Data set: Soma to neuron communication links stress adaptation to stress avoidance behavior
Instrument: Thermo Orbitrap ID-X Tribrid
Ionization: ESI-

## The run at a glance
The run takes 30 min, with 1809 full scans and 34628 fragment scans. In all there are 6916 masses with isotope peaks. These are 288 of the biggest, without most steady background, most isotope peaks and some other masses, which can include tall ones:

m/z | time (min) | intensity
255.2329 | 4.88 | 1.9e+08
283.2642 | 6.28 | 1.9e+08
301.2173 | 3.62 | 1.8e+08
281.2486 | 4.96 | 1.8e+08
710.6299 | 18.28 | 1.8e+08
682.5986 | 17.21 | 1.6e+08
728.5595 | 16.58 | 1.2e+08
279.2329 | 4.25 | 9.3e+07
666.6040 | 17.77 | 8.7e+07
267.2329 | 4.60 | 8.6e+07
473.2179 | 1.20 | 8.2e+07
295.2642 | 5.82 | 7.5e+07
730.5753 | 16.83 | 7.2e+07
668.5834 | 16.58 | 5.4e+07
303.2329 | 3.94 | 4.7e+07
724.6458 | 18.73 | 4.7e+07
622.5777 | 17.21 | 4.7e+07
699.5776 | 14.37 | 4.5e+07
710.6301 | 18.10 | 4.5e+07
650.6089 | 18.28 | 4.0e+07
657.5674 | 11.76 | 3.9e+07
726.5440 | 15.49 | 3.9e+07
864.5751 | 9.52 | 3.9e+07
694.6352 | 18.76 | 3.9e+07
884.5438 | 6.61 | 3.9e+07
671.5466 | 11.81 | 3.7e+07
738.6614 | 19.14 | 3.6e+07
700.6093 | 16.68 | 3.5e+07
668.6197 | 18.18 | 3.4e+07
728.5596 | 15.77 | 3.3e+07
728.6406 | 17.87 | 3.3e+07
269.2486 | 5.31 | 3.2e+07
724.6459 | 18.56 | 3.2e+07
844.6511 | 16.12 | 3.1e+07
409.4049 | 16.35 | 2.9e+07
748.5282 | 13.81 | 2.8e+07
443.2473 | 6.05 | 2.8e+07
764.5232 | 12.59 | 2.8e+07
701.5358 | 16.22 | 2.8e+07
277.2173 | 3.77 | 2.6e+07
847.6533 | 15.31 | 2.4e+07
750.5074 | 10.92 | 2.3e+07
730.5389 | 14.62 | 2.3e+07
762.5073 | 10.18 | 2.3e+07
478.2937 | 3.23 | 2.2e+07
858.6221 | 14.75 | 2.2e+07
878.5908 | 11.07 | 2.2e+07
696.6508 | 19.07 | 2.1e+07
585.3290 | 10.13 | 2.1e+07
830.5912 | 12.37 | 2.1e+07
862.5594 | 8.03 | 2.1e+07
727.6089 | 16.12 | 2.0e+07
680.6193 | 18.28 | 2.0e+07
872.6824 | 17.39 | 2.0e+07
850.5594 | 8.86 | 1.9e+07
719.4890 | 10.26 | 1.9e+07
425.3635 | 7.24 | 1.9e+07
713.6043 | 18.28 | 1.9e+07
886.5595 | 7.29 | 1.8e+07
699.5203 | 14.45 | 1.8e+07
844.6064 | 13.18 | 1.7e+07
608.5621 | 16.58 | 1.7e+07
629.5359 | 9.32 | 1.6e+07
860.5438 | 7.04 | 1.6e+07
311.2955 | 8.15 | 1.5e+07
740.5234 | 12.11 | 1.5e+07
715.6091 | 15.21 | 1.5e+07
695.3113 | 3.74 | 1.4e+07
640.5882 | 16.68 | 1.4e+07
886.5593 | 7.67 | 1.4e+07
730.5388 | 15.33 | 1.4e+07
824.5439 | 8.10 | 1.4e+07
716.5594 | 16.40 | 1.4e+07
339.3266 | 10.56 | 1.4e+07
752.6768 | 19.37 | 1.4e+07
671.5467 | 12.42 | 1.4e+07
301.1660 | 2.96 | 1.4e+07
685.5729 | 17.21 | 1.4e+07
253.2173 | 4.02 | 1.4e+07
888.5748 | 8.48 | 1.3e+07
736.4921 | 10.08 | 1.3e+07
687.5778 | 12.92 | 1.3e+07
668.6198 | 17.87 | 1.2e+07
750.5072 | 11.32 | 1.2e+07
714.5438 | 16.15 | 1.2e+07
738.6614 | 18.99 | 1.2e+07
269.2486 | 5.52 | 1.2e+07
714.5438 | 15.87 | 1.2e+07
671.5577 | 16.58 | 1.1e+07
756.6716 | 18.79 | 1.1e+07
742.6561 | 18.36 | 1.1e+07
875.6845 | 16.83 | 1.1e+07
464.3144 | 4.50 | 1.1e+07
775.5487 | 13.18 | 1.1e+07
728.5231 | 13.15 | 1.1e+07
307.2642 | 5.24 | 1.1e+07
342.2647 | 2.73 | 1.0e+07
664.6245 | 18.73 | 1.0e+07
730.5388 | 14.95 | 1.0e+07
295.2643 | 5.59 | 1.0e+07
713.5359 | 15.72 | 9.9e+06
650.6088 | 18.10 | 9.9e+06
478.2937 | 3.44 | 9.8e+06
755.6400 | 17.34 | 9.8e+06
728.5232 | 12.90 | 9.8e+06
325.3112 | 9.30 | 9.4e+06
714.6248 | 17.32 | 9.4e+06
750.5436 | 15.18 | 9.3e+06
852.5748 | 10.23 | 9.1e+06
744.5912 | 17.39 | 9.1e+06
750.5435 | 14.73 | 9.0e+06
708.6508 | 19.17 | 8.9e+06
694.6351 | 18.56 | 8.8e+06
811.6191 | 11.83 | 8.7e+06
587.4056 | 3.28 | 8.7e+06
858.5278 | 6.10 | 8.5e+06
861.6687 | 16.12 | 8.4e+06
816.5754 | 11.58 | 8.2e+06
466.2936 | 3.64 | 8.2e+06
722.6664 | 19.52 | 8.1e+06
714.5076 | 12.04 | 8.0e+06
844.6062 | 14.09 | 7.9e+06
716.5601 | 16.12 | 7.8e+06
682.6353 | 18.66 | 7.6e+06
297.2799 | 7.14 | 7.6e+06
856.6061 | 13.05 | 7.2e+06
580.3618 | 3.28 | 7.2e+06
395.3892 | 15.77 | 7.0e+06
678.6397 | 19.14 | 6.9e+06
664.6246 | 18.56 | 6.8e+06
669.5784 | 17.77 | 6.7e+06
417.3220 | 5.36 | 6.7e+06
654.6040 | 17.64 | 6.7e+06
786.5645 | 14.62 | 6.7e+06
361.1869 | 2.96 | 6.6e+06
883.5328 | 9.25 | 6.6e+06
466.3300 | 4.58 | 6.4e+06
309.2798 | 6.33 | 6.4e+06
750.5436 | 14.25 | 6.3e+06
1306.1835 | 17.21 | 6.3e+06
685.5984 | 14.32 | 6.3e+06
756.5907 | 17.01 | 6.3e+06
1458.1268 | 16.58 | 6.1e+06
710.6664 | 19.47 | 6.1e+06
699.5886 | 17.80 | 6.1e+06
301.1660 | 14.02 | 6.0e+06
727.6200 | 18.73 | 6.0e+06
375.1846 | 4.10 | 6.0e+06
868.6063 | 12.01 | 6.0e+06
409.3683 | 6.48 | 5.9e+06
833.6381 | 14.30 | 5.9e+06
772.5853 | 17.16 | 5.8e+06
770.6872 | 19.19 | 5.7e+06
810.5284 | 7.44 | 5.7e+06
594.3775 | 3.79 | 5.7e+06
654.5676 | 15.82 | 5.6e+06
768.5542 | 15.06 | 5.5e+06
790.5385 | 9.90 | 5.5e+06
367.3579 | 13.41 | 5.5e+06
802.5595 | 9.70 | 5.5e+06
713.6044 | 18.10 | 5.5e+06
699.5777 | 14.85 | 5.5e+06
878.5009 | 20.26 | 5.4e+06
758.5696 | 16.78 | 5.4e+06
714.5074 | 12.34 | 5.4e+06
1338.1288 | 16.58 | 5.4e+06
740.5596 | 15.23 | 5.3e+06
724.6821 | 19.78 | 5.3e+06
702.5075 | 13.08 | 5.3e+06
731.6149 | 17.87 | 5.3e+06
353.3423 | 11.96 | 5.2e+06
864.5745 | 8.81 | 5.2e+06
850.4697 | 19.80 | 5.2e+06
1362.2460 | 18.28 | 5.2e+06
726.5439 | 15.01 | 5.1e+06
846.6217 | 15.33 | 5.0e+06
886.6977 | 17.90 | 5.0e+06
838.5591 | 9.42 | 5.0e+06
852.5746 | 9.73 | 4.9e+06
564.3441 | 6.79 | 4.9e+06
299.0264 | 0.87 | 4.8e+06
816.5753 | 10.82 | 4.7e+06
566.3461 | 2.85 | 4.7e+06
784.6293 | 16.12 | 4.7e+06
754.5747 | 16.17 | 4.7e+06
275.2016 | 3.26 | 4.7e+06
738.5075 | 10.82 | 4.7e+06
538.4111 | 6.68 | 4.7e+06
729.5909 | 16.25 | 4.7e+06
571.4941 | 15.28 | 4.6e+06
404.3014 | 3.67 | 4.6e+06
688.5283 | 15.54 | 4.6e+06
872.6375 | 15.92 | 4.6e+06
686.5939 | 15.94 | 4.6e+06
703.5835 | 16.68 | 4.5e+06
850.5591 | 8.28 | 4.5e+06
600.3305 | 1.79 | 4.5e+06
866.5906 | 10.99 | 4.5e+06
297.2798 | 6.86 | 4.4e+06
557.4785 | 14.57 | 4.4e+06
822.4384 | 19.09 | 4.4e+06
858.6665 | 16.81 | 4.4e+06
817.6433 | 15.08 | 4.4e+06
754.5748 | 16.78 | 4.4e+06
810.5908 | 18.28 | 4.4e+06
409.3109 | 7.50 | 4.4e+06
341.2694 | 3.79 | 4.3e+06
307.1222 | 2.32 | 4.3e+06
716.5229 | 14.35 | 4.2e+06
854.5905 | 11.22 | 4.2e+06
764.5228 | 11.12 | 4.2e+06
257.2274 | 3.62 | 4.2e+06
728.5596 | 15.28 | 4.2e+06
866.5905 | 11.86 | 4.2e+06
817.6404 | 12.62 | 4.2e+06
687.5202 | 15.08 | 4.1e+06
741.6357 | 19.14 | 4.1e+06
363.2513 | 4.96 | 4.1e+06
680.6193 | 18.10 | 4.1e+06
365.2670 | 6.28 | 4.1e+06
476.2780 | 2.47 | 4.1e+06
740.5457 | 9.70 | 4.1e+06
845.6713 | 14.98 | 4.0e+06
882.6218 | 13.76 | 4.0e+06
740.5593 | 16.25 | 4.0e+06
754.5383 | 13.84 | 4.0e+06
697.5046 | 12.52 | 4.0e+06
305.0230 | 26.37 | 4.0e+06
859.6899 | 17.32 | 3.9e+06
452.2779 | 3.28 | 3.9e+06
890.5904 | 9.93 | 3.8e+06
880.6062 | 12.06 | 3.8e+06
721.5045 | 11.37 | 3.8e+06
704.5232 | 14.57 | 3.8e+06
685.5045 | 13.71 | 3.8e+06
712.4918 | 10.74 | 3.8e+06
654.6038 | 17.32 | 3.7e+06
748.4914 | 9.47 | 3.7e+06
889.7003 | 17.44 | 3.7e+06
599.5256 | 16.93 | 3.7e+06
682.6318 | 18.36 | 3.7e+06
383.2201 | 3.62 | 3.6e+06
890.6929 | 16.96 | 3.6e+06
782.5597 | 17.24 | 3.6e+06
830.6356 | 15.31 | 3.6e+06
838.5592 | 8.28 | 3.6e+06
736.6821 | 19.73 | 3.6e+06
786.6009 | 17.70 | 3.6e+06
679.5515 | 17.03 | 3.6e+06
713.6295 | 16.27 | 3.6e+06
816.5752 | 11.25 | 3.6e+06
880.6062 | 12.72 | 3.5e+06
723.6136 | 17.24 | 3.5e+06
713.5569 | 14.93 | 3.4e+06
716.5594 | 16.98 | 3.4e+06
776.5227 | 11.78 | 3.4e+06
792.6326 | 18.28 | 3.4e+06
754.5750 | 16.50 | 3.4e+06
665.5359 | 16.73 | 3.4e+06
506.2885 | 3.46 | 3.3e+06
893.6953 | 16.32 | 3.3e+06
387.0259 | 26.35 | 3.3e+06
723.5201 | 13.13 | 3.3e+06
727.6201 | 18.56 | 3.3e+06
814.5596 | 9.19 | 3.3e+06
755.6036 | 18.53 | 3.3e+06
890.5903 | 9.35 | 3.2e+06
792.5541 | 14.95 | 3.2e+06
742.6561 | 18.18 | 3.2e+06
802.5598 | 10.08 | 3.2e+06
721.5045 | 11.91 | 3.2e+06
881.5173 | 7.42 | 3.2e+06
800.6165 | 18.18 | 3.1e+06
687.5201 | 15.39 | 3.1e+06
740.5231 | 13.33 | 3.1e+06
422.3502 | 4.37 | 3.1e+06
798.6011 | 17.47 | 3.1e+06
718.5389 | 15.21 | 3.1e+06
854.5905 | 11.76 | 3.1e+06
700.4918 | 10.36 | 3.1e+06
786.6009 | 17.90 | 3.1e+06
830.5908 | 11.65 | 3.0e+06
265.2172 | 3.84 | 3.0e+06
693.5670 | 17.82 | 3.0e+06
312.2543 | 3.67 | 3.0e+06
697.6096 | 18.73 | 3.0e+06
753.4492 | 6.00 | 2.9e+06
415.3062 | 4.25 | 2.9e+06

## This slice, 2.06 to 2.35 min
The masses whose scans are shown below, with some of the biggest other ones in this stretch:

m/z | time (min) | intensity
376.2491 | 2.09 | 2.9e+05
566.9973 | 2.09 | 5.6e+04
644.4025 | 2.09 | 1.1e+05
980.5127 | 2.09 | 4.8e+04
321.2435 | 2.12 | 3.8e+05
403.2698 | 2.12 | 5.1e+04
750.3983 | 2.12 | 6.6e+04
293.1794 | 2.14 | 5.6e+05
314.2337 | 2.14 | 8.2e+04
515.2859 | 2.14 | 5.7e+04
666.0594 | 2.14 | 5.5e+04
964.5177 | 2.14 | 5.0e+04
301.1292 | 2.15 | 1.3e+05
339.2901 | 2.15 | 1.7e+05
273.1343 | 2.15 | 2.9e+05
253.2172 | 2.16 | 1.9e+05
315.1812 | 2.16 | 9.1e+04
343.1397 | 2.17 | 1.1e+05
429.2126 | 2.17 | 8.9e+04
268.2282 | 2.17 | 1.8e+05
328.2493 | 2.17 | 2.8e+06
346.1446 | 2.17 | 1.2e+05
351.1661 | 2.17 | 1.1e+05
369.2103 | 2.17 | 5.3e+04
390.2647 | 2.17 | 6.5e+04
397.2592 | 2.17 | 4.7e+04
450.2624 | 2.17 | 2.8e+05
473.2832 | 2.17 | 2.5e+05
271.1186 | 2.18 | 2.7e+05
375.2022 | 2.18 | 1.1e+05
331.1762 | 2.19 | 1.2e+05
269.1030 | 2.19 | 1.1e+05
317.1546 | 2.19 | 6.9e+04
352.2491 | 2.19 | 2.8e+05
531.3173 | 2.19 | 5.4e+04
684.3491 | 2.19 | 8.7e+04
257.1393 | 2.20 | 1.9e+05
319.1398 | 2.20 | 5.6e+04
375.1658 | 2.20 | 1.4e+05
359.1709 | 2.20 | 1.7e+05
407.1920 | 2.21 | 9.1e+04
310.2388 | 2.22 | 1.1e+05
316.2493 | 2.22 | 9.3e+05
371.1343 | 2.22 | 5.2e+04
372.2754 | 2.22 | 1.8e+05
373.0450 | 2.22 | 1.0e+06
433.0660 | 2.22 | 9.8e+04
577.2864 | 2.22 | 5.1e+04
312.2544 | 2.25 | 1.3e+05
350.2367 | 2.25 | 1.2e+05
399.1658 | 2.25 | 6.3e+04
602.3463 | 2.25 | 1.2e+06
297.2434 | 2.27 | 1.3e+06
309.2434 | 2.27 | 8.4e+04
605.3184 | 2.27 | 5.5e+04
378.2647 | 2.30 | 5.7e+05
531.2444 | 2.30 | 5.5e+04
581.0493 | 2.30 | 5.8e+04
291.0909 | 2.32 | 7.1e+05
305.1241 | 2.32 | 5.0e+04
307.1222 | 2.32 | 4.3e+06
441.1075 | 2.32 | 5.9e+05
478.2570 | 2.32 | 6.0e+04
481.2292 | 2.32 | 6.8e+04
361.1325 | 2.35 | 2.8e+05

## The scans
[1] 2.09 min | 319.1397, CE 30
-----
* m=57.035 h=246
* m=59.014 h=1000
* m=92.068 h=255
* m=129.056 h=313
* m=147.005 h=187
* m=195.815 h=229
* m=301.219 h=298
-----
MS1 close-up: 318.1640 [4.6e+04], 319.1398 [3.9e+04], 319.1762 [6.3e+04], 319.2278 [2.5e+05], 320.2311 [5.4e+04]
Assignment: Ion formula probably C14H23O8-. The spectrum may be mixed.
Peak formulas, by exact mass: 57.035 = C3H5O- | 59.014 = C2H3O2- | 129.056 = C6H9O3-

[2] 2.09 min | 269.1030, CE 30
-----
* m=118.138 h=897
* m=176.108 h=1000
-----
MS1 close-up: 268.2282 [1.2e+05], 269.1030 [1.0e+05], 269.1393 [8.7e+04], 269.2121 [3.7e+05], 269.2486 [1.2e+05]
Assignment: Ion formula probably C13H17O6-. This scan alone may not settle the call. The spectrum may be mixed.

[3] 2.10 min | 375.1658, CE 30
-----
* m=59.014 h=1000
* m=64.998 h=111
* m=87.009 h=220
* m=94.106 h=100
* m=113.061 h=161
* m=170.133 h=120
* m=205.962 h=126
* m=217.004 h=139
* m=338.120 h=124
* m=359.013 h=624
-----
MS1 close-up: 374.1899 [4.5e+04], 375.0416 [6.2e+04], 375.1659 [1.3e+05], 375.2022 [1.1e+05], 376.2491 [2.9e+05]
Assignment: Ion formula probably C17H27O9-. The spectrum may be mixed.
Peak formulas, by exact mass: 59.014 = C2H3O2- | 87.009 = C3H3O3- | 113.061 = C6H9O2-

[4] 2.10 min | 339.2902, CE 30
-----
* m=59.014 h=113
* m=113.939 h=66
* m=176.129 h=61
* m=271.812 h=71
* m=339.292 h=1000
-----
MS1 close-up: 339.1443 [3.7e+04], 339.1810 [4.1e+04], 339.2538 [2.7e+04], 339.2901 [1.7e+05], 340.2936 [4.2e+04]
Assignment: Ion formula probably C21H39O3-.

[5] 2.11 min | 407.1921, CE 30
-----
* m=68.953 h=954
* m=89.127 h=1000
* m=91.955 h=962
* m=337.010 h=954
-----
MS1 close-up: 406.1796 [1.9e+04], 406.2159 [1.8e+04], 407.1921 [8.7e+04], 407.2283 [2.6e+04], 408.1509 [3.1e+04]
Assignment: Ion formula C18H31O10-; adduct and structure open. This scan alone may not settle the call. Some main peaks are unassigned, so the spectrum may be mixed.

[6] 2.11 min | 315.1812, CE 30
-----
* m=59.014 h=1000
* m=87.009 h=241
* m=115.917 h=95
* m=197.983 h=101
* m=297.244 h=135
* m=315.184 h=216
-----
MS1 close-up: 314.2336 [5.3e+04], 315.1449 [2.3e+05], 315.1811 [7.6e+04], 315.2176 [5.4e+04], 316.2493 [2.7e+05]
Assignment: Ion formula probably C16H27O6-. The spectrum may be mixed.
Peak formulas, by exact mass: 59.014 = C2H3O2- | 87.009 = C3H3O3- | 315.184 = C16H27O6- precursor

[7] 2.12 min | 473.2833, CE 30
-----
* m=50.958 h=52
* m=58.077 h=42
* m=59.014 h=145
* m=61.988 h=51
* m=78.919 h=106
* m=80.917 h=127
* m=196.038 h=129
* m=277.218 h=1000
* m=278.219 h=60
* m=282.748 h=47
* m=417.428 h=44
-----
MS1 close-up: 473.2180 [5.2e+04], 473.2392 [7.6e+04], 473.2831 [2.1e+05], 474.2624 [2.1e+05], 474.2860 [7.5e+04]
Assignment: No confident formula. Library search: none. The spectrum may be mixed.

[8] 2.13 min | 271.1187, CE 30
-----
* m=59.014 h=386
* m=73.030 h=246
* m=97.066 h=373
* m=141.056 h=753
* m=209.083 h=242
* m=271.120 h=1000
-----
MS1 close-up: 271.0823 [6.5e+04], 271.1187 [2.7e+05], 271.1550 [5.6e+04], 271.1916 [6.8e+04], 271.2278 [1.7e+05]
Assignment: Ion formula C13H19O6-; adduct and structure open.
Peak formulas, by exact mass: 59.014 = C2H3O2- | 73.030 = C3H5O2- | 97.066 = C6H9O- | 141.056 = C7H9O3- | 271.120 = C13H19O6- precursor

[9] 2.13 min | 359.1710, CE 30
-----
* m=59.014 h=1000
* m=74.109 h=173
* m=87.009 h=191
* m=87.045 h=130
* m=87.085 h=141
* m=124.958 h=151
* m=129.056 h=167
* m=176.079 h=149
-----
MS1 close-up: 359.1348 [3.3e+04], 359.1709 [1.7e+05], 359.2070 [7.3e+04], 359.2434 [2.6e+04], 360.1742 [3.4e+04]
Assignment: Ion formula C17H27O8-; adduct and structure open.
Peak formulas, by exact mass: 59.014 = C2H3O2- | 87.009 = C3H3O3- | 87.045 = C4H7O2- | 129.056 = C6H9O3-

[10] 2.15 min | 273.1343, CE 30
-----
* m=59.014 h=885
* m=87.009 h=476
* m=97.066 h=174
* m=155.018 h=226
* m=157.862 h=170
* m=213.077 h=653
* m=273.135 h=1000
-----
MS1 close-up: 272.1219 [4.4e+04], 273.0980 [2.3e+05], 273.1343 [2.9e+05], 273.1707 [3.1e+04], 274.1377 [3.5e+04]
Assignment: Ion formula C13H21O6-; adduct and structure open.
Peak formulas, by exact mass: 59.014 = C2H3O2- | 87.009 = C3H3O3- | 97.066 = C6H9O- | 213.077 = C10H13O5- (C3H8O lost) | 273.135 = C13H21O6- precursor

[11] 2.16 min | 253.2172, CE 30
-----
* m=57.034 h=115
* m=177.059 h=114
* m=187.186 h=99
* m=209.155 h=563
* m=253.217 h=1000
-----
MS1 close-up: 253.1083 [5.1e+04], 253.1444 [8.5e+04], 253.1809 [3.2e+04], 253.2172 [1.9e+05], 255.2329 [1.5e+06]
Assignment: Likely formula C16H30O2 ([M-H]-, ion C16H29O2-).
Peak formulas, by exact mass: 57.034 = C3H5O- | 209.155 = C13H21O2- (C3H8 lost) | 253.217 = C16H29O2- precursor

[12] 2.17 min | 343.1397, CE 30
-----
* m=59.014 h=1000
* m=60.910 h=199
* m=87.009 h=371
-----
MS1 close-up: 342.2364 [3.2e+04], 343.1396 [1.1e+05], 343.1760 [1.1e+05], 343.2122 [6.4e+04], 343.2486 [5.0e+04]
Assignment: Ion formula probably C16H23O8-. The spectrum may be mixed.
Peak formulas, by exact mass: 59.014 = C2H3O2- | 87.009 = C3H3O3-

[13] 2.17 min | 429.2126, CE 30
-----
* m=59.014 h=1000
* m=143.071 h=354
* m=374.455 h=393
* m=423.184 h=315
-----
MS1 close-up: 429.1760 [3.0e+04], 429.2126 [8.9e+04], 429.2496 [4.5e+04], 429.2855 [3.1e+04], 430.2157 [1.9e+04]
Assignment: Ion formula probably C21H33O9-. The spectrum may be mixed.
Peak formulas, by exact mass: 59.014 = C2H3O2- | 143.071 = C7H11O3-

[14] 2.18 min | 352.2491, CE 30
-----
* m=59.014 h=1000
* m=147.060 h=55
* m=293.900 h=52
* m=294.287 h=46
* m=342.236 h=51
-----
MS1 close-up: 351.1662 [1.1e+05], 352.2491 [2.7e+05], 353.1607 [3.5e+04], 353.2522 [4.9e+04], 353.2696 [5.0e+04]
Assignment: Ion formula C20H34NO4-; adduct and structure open.
Peak formulas, by exact mass: 59.014 = C2H3O2-

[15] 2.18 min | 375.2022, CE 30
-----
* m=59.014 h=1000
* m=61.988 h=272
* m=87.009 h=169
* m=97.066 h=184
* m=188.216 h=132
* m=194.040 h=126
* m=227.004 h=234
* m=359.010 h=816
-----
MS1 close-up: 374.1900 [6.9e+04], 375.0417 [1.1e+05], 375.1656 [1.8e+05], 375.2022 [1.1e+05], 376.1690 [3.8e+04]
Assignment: Ion formula C18H31O8-; adduct and structure open. This scan alone may not settle the call. Some main peaks are unassigned, so the spectrum may be mixed. The spectrum may be mixed.

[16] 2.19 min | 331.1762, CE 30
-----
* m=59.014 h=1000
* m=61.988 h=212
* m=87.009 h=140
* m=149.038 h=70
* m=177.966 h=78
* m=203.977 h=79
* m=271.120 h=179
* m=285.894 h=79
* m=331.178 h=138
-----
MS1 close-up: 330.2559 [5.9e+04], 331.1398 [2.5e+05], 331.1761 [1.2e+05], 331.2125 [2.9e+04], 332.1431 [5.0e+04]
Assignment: Ion formula C16H27O7-; adduct and structure open.
Peak formulas, by exact mass: 59.014 = C2H3O2- | 87.009 = C3H3O3- | 271.120 = C13H19O6- (C3H8O lost) | 331.178 = C16H27O7- precursor

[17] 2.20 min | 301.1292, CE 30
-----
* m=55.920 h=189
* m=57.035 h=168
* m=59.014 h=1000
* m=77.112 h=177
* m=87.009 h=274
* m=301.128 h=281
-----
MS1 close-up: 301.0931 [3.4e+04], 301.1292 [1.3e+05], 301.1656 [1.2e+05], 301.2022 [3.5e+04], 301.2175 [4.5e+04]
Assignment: Ion formula probably C14H21O7-. The spectrum may be mixed.
Peak formulas, by exact mass: 57.035 = C3H5O- | 59.014 = C2H3O2- | 87.009 = C3H3O3- | 301.128 = C14H21O7- precursor

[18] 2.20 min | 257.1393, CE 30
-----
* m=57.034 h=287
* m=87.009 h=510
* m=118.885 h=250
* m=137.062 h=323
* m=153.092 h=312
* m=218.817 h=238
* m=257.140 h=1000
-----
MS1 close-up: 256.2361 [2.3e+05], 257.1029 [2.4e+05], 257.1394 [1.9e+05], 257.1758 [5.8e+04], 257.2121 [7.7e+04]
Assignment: Ion formula C13H21O5-; adduct and structure open.
Peak formulas, by exact mass: 57.034 = C3H5O- | 87.009 = C3H3O3- | 137.062 = C8H9O2- | 153.092 = C9H13O2- | 257.140 = C13H21O5- precursor

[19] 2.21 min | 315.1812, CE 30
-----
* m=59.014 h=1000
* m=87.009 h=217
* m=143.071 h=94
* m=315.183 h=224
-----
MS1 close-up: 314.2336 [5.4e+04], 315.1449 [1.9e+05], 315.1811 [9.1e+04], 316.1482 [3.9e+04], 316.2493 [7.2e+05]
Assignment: Ion formula C16H27O6-; adduct and structure open.
Peak formulas, by exact mass: 59.014 = C2H3O2- | 87.009 = C3H3O3- | 143.071 = C7H11O3- | 315.183 = C16H27O6- precursor

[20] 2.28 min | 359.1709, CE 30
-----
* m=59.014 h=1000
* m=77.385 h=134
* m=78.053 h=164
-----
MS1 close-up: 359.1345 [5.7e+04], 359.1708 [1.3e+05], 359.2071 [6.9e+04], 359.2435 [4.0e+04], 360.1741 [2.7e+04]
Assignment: Ion formula C17H27O8-; adduct and structure open. This scan alone may not settle the call. The spectrum may be mixed.
Peak formulas, by exact mass: 59.014 = C2H3O2-

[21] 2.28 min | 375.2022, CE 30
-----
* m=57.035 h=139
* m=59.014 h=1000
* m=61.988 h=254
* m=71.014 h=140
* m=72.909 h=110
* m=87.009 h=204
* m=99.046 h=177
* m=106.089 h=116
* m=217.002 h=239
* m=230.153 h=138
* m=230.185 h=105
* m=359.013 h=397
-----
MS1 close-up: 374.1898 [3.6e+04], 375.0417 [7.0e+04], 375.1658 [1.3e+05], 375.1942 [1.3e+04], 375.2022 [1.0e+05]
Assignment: Ion formula C18H31O8-; adduct and structure open. This scan alone may not settle the call. The spectrum may be mixed.
Peak formulas, by exact mass: 57.035 = C3H5O- | 59.014 = C2H3O2- | 71.014 = C3H3O2- | 87.009 = C3H3O3- | 99.046 = C5H7O2-

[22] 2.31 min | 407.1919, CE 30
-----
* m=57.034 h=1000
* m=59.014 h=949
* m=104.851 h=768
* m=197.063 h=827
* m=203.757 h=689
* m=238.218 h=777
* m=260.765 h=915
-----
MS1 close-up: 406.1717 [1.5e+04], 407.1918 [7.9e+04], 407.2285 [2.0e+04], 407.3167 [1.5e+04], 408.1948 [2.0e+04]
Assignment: Ion formula C18H31O10-; adduct and structure open. This scan alone may not settle the call. Some main peaks are unassigned, so the spectrum may be mixed.

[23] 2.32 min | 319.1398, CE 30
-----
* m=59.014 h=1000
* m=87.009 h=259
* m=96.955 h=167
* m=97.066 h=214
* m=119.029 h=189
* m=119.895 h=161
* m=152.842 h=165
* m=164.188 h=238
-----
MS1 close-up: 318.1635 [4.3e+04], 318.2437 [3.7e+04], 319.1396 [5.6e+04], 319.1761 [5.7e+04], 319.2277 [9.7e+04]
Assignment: Ion formula probably C14H23O8-. The spectrum may be mixed.
Peak formulas, by exact mass: 59.014 = C2H3O2- | 87.009 = C3H3O3- | 97.066 = C6H9O-

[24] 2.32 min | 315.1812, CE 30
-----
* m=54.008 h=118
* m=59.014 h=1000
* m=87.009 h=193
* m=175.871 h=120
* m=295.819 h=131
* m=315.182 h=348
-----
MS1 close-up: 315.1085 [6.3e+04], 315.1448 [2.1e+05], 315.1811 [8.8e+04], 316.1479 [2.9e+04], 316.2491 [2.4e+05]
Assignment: Ion formula C16H27O6-; adduct and structure open.
Peak formulas, by exact mass: 59.014 = C2H3O2- | 87.009 = C3H3O3- | 315.182 = C16H27O6- precursor

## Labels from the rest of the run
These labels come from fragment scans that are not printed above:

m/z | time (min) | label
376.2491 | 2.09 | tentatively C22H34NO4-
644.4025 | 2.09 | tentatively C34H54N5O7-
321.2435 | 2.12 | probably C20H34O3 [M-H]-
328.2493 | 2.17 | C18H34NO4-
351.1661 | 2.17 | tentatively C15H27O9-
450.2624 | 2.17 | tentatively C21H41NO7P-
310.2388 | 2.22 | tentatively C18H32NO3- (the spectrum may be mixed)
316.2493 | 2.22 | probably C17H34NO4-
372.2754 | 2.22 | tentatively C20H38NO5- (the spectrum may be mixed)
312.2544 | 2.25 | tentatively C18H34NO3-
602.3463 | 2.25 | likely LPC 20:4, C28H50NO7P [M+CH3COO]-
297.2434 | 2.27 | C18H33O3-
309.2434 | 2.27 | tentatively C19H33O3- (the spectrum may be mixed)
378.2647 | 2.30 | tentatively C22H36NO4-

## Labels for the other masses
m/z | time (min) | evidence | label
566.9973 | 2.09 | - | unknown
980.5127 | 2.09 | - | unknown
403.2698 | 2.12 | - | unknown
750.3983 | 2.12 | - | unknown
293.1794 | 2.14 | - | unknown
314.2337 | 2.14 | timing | probably [M+HCOO]- of the molecule that gives 328.2493 (C16H31NO2)
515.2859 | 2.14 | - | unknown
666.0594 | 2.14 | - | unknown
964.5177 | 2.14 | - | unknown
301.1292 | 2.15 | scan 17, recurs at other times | tentatively C14H21O7- (the spectrum may be mixed) (perhaps background, or a peak's tail)
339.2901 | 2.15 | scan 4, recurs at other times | tentatively C21H39O3- (perhaps background, or a peak's tail)
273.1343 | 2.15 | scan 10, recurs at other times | C13H21O6- (perhaps background, or a peak's tail)
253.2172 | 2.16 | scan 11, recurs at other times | probably C16H30O2 [M-H]- (perhaps background, or a peak's tail)
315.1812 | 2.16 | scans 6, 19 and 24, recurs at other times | tentatively C16H27O6- (the spectrum may be mixed) (perhaps background, or a peak's tail)
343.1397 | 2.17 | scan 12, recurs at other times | tentatively C16H23O8- (the spectrum may be mixed) (perhaps background, or a peak's tail)
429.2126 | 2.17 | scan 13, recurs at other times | tentatively C21H33O9- (the spectrum may be mixed) (perhaps background, or a peak's tail)
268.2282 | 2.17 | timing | probably [M-H]- of the molecule that gives 328.2493 (C16H31NO2)
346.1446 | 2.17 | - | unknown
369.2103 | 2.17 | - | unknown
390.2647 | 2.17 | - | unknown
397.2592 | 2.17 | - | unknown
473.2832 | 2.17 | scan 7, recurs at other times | unknown (perhaps background, or a peak's tail)
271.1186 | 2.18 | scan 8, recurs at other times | C13H19O6- (perhaps background, or a peak's tail)
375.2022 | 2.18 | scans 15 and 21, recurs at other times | probably C18H31O8- (the spectrum may be mixed) (perhaps background, or a peak's tail)
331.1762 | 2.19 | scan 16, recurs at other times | C16H27O7- (perhaps background, or a peak's tail)
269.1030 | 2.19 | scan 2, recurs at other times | tentatively C13H17O6- (the spectrum may be mixed) (perhaps background, or a peak's tail)
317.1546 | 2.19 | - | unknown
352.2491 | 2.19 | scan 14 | C20H34NO4-
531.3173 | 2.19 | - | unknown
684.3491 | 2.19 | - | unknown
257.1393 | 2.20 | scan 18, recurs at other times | C13H21O5- (perhaps background, or a peak's tail)
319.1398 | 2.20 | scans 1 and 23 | tentatively C14H23O8- (the spectrum may be mixed)
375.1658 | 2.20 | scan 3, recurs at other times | tentatively C17H27O9- (the spectrum may be mixed) (perhaps background, or a peak's tail)
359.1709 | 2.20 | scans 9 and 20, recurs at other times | C17H27O8- (perhaps background, or a peak's tail)
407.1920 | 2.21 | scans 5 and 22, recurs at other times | probably C18H31O10- (the spectrum may be mixed) (perhaps background, or a peak's tail)
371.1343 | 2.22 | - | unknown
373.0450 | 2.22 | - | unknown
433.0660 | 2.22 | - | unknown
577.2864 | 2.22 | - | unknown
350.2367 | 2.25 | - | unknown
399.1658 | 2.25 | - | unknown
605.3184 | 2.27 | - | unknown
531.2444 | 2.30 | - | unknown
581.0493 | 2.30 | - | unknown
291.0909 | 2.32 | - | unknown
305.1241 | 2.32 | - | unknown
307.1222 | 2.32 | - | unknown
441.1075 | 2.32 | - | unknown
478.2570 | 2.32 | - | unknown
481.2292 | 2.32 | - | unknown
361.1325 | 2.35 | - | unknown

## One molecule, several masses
- At 2.17 min, 3 masses probably come from one molecule, C16H31NO2: 328.2493 [M+CH3COO]-, 268.2282 [M-H]- and 314.2337 [M+HCOO]-.